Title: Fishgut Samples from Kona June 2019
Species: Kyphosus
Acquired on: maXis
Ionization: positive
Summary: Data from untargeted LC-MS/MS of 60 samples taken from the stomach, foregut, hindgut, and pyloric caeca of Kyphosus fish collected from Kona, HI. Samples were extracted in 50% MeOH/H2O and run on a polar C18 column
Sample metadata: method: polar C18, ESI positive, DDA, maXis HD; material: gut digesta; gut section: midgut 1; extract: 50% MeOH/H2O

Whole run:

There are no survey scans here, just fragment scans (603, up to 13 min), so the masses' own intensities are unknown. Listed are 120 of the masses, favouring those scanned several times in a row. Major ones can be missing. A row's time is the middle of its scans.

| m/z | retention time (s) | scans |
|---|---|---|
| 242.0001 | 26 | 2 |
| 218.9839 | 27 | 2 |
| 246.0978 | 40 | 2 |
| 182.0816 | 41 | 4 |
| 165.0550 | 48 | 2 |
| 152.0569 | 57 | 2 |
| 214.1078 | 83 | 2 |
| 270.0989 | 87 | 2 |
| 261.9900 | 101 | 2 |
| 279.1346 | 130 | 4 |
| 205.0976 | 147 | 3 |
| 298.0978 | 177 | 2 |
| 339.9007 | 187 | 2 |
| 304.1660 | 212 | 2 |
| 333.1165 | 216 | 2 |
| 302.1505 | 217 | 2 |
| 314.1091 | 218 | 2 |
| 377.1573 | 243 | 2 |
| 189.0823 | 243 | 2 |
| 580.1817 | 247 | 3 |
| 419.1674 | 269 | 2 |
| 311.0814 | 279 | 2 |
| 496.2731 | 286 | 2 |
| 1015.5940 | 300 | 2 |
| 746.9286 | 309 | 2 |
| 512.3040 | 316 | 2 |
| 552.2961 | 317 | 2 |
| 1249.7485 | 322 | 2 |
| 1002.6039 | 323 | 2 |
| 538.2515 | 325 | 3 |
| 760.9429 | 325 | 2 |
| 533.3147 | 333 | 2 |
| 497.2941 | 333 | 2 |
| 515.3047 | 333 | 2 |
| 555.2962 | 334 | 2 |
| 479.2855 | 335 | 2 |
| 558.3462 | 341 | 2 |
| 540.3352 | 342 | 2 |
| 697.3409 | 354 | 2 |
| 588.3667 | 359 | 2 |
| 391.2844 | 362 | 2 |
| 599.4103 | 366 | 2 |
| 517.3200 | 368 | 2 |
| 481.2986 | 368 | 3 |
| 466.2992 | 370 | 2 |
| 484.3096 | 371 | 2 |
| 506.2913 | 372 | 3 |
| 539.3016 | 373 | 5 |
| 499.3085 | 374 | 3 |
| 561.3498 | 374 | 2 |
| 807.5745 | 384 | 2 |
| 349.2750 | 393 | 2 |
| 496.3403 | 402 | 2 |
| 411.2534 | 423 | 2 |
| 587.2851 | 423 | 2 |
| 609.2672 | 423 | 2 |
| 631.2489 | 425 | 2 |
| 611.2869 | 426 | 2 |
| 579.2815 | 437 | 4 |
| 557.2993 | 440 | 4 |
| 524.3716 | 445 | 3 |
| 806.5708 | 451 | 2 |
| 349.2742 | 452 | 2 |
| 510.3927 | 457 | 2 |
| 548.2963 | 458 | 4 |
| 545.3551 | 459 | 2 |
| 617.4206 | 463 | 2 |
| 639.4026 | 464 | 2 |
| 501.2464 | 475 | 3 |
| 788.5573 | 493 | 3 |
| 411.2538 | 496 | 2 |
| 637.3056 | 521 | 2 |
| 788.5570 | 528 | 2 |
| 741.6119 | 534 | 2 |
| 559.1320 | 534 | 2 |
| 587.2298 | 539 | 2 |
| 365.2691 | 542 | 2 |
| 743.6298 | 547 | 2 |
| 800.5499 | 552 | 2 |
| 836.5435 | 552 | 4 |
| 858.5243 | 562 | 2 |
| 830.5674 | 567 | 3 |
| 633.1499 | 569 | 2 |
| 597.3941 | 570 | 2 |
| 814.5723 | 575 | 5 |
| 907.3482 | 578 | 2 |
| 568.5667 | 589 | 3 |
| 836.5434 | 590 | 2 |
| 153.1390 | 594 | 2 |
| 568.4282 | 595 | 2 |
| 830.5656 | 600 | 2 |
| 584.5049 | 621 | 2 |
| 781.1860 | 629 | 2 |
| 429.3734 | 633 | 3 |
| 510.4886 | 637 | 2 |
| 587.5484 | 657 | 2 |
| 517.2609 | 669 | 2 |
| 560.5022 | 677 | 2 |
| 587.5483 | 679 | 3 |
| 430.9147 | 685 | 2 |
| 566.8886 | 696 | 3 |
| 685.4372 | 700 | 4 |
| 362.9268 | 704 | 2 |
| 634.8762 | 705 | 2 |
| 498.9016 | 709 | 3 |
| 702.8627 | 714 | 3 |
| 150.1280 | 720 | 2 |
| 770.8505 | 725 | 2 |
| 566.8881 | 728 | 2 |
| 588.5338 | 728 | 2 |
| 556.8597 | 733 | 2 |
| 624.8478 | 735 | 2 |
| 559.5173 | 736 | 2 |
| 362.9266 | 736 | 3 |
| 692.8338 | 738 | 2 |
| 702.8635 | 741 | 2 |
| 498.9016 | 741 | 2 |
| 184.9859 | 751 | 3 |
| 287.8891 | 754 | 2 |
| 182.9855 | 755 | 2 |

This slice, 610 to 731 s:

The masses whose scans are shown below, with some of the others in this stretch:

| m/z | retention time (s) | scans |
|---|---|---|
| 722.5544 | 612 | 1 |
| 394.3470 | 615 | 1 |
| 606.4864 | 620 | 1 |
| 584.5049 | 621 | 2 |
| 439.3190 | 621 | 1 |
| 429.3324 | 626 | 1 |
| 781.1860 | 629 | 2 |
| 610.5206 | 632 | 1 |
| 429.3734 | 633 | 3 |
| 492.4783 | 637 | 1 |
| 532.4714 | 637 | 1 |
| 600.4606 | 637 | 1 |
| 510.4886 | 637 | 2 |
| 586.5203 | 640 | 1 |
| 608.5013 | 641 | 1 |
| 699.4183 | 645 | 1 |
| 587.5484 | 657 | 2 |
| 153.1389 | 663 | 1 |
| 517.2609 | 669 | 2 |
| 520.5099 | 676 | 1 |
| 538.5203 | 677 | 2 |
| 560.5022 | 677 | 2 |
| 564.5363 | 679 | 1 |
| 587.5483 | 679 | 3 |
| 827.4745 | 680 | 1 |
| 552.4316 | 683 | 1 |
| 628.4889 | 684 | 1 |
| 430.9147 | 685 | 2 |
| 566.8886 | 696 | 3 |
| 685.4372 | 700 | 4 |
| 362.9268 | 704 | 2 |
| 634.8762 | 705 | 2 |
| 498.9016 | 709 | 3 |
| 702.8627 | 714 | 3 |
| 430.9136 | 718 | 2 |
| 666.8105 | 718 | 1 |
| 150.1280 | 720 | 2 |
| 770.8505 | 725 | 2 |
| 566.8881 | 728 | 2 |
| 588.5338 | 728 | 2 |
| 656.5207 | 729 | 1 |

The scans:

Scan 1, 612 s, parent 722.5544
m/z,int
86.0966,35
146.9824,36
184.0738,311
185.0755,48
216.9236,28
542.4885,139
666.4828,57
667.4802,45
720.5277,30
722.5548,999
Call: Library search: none. No formula scored well. Losses from the precursor: C6H12O6 to 542.4885. Small ions: 86.0966 C5H12N+.

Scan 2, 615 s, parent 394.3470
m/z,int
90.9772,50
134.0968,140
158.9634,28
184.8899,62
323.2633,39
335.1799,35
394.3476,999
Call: [M+H]+ of C28H43N; a weak lead is DODPA, CC(C)(C)CC(C)(C)c1ccc(Nc2ccc(C(C)(C)CC(C)(C)C)cc2)cc1 or something close to it.
Structure candidates for C28H43N [M+H]+, most likely first:
DODPA, CC(C)(C)CC(C)(C)c1ccc(Nc2ccc(C(C)(C)CC(C)(C)C)cc2)cc1, p=0.46
none of these, p=0.54
Assigned peaks:
134.0968: C9H12N+
323.2633: C23H33N+•
394.3476: precursor

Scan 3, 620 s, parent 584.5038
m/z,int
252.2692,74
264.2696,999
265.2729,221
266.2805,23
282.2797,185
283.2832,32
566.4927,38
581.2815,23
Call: Likely the lipid Cer 38:6;O2 (C38H65NO3, [M+H]+).
Assigned peaks:
252.2692: C17H34N+
264.2696: C18H34N+
282.2797: C18H36NO+

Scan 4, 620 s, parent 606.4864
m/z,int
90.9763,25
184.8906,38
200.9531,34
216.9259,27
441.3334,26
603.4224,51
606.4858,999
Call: Elutes with scan 3, and the two masses fit one molecule, C38H65NO3, as [M+H]+ there and [M+Na]+ here. The ion is then C38H65NNaO3+.

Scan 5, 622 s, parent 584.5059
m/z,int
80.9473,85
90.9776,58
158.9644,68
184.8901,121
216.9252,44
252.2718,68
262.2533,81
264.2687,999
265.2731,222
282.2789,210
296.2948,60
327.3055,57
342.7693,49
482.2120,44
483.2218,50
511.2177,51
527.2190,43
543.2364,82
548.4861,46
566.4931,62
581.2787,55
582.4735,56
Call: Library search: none. Candidate ion formulas, none certain: C38H66NO3+ 0.79. If right, neutral C38H65NO3, [M+H]+. If C38H66NO3+: assigned product ions: 566.4931 C38H64NO2+, 548.4861 C38H62NO+, 327.3055 C24H39+, 296.2948 C19H38NO+, 282.2789 C18H36NO+, 264.2687 C18H34N+, 262.2533 C18H32N+.

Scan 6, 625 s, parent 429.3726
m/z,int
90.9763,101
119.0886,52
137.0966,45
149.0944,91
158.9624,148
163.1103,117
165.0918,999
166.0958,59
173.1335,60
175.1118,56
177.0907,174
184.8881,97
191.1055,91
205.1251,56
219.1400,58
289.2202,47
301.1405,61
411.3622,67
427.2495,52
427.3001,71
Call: Ion formula C29H49O2+; adduct and structure open. A better scan would help confirm this.
Assigned peaks:
137.0966: C9H13O+
165.0918: C10H13O2+
173.1335: C13H17+
175.1118: C12H15O+
177.0907: C11H13O2+
411.3622: C29H47O+ loss of H2O

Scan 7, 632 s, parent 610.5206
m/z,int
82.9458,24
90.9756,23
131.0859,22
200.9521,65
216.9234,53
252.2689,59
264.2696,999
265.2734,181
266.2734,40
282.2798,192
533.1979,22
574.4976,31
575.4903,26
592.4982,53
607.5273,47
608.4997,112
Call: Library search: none. Candidate ion formulas, none certain: C40H68NO3+ 0.40.

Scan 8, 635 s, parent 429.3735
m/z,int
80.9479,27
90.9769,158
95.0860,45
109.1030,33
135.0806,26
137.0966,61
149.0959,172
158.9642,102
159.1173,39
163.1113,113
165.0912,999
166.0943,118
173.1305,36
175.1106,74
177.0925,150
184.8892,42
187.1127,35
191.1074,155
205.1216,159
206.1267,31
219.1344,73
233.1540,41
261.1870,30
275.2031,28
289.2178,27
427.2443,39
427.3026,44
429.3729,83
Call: Ion formula C29H49O2+; adduct and structure open.
Structure candidates, most likely first:
Cc1c(C)c2c(c(C)c1O)C=CC(C)(CCCC(C)CCCC(C)CCCC(C)C)O2 as [M+H]+, p=0.12
Tocopherylquinone, CC1=C(C)C(=O)C(CCC(C)(O)CCCC(C)CCCC(C)CCCC(C)C)=C(C)C1=O as [M+H-H2O]+, p=0.09
Cc1c(C)c2c(c(C)c1O)CCC(C)(CCCC(C)CCCC(C)CCCC(C)(C)O)O2 as [M+H-H2O]+, p=0.04
13-hydroxy-alpha-tocopherol, Cc1c(C)c2c(c(C)c1O)CCC(C)(CCCC(C)CCCC(C)CCCC(C)CO)O2 as [M+H-H2O]+, p=0.03
none of these, p=0.72
Assigned peaks:
95.0860: C7H11+
137.0966: C9H13O+
149.0959: C10H13O+
163.1113: C11H15O+
165.0912: C10H13O2+
191.1074: C12H15O2+
205.1216: C13H17O2+
233.1540: C15H21O2+
429.3729: precursor

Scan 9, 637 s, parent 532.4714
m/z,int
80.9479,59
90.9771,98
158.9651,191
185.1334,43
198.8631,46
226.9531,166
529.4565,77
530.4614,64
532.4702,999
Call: Ion formula C32H63NNaO3+; adduct and structure open. This ion alone may not settle the call.

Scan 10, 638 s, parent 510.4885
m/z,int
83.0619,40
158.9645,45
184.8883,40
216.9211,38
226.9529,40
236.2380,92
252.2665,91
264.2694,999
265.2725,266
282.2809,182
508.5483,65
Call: Lipid: Cer 18:1;O2/14:0 (C32H63NO3, [M+H]+).
Assigned peaks:
236.2380: C16H30N+
264.2694: C18H34N+
282.2809: C18H36NO+

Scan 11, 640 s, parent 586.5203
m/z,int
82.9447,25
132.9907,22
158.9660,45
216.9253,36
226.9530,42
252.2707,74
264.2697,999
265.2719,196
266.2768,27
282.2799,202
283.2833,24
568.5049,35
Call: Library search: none. Candidate ion formulas, none certain: C38H68NO3+ 0.49.

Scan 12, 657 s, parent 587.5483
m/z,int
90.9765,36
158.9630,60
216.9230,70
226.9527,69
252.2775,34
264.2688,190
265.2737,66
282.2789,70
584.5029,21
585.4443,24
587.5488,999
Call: Reads as inorganic or metal-containing ion. A better scan would help confirm this.

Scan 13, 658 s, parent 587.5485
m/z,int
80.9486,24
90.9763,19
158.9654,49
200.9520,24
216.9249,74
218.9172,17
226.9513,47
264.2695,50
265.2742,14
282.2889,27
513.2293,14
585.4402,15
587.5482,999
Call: Reads as inorganic or metal-containing ion.

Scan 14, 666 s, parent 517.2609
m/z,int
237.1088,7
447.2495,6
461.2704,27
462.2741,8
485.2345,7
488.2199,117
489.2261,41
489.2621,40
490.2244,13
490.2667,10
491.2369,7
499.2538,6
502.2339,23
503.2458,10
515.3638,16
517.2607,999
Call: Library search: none. Candidate ion formulas, none certain: C32H37O6+ 0.66. If C32H37O6+: fragment formulas: 503.2458 C31H35O6+, 489.2621 C31H37O5+, 485.2345 C31H33O5+, 461.2704 C30H37O4+.

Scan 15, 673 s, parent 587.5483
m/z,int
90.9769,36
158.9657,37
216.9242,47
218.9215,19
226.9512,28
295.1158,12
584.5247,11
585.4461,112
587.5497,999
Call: Reads as inorganic or metal-containing ion.

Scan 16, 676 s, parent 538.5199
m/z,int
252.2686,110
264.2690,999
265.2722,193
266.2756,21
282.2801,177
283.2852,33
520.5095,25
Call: [M+H]+ of Cer 18:1;O2/16:0, C34H67NO3 (rule-based lipid annotation).
Assigned peaks:
252.2686: C17H34N+
264.2690: C18H34N+
282.2801: C18H36NO+

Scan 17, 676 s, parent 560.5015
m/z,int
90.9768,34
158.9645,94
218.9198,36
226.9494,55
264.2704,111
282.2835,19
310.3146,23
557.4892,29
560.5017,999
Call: Appears at about the same time as scan 16, and the two masses fit one molecule, C34H67NO3, as [M+H]+ there and [M+Na]+ here. So this ion is probably C34H67NNaO3+.

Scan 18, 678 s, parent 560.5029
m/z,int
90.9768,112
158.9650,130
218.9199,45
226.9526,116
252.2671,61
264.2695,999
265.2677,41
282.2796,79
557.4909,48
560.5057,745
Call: Comes out with scan 16, and the two masses fit one molecule, C34H67NO3, as [M+H]+ there and [M+Na]+ here. Likely the lipid Cer 34:1;O2 (C34H67NO3, [M+Na]+). This ion alone may not settle the call.
Assigned peaks:
264.2695: C18H34N+
282.2796: C18H36NO+
560.5057: precursor

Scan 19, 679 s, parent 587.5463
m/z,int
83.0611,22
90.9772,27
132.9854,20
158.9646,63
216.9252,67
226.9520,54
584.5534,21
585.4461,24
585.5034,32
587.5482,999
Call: Reads as inorganic or metal-containing ion.

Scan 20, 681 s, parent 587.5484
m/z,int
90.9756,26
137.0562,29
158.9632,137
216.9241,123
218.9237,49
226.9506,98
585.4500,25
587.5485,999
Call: Reads as inorganic or metal-containing ion.

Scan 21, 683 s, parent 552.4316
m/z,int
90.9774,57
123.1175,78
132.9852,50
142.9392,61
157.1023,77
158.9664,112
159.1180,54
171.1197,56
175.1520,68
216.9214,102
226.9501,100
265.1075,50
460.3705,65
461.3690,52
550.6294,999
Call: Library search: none. No formula scored well. Small ions: 159.1180 C12H15+, 157.1023 C12H13+, 123.1175 C9H15+.

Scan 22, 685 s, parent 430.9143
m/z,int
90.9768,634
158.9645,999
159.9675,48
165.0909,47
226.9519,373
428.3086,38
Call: Reads as salt cluster ion.

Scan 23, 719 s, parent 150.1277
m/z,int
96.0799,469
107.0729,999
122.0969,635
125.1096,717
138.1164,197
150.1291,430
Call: Ion formula C10H16N+; adduct and structure open.
Assigned peaks:
107.0729: C7H9N+•
122.0969: C8H12N+ loss of C2H4
150.1291: precursor

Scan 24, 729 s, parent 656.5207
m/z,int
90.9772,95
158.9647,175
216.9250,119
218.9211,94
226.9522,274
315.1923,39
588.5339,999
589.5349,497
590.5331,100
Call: Reads as inorganic or metal-containing ion.

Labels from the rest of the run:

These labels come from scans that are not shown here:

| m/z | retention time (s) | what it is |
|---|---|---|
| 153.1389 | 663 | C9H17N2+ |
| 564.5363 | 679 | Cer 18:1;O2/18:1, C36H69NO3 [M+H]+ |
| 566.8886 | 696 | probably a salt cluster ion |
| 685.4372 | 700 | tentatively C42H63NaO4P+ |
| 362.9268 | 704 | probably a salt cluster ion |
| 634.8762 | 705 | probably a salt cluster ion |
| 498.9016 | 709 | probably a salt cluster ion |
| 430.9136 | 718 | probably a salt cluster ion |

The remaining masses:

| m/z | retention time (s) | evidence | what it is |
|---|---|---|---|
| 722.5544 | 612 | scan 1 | unknown |
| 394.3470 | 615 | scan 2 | tentatively DODPA or an isomer, C28H43N [M+H]+, usually a lab contaminant |
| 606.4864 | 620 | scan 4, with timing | probably [M+Na]+ of the molecule that gives 584.5049 (likely Cer 38:6;O2) |
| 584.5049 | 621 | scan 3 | likely Cer 38:6;O2, C38H65NO3 [M+H]+ |
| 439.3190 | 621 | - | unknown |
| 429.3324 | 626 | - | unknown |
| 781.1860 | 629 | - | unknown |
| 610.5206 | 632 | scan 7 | unknown |
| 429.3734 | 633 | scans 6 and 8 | probably C29H49O2+ |
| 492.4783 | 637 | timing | probably [M+H-H2O]+ of the molecule that gives 510.4886 (Cer 18:1;O2/14:0) |
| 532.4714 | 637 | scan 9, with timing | probably [M+Na]+ of the molecule that gives 510.4886 (Cer 18:1;O2/14:0) |
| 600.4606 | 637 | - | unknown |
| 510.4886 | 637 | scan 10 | Cer 18:1;O2/14:0, C32H63NO3 [M+H]+ |
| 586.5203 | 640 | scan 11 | unknown |
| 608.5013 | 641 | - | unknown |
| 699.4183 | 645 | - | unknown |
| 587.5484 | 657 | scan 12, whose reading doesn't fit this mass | unknown |
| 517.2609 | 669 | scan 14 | unknown |
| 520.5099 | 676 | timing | probably [M+H-H2O]+ of the molecule that gives 538.5203 (Cer 18:1;O2/16:0) |
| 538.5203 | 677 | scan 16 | Cer 18:1;O2/16:0, C34H67NO3 [M+H]+ |
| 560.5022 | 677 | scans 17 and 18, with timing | probably [M+Na]+ of the molecule that gives 538.5203 (Cer 18:1;O2/16:0) |
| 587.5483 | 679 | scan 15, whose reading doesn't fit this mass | unknown |
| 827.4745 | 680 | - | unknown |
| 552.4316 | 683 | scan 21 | unknown |
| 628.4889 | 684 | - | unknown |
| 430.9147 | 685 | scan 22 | probably a salt cluster ion |
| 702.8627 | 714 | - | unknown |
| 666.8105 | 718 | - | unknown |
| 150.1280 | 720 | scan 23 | C10H16N+ |
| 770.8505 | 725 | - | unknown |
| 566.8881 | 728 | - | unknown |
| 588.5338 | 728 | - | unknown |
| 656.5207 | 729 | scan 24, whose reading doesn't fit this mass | unknown |

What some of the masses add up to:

- At 621 s, 2 masses probably come from one molecule, likely Cer 38:6;O2 (C38H65NO3): 584.5049 [M+H]+ and 606.4864 [M+Na]+.
- At 637 s, 3 masses probably come from one molecule, Cer 18:1;O2/14:0 (C32H63NO3): 510.4886 [M+H]+, 532.4714 [M+Na]+ and 492.4783 [M+H-H2O]+.
- At 677 s, 3 masses probably come from one molecule, Cer 18:1;O2/16:0 (C34H67NO3): 538.5203 [M+H]+, 560.5022 [M+Na]+ and 520.5099 [M+H-H2O]+.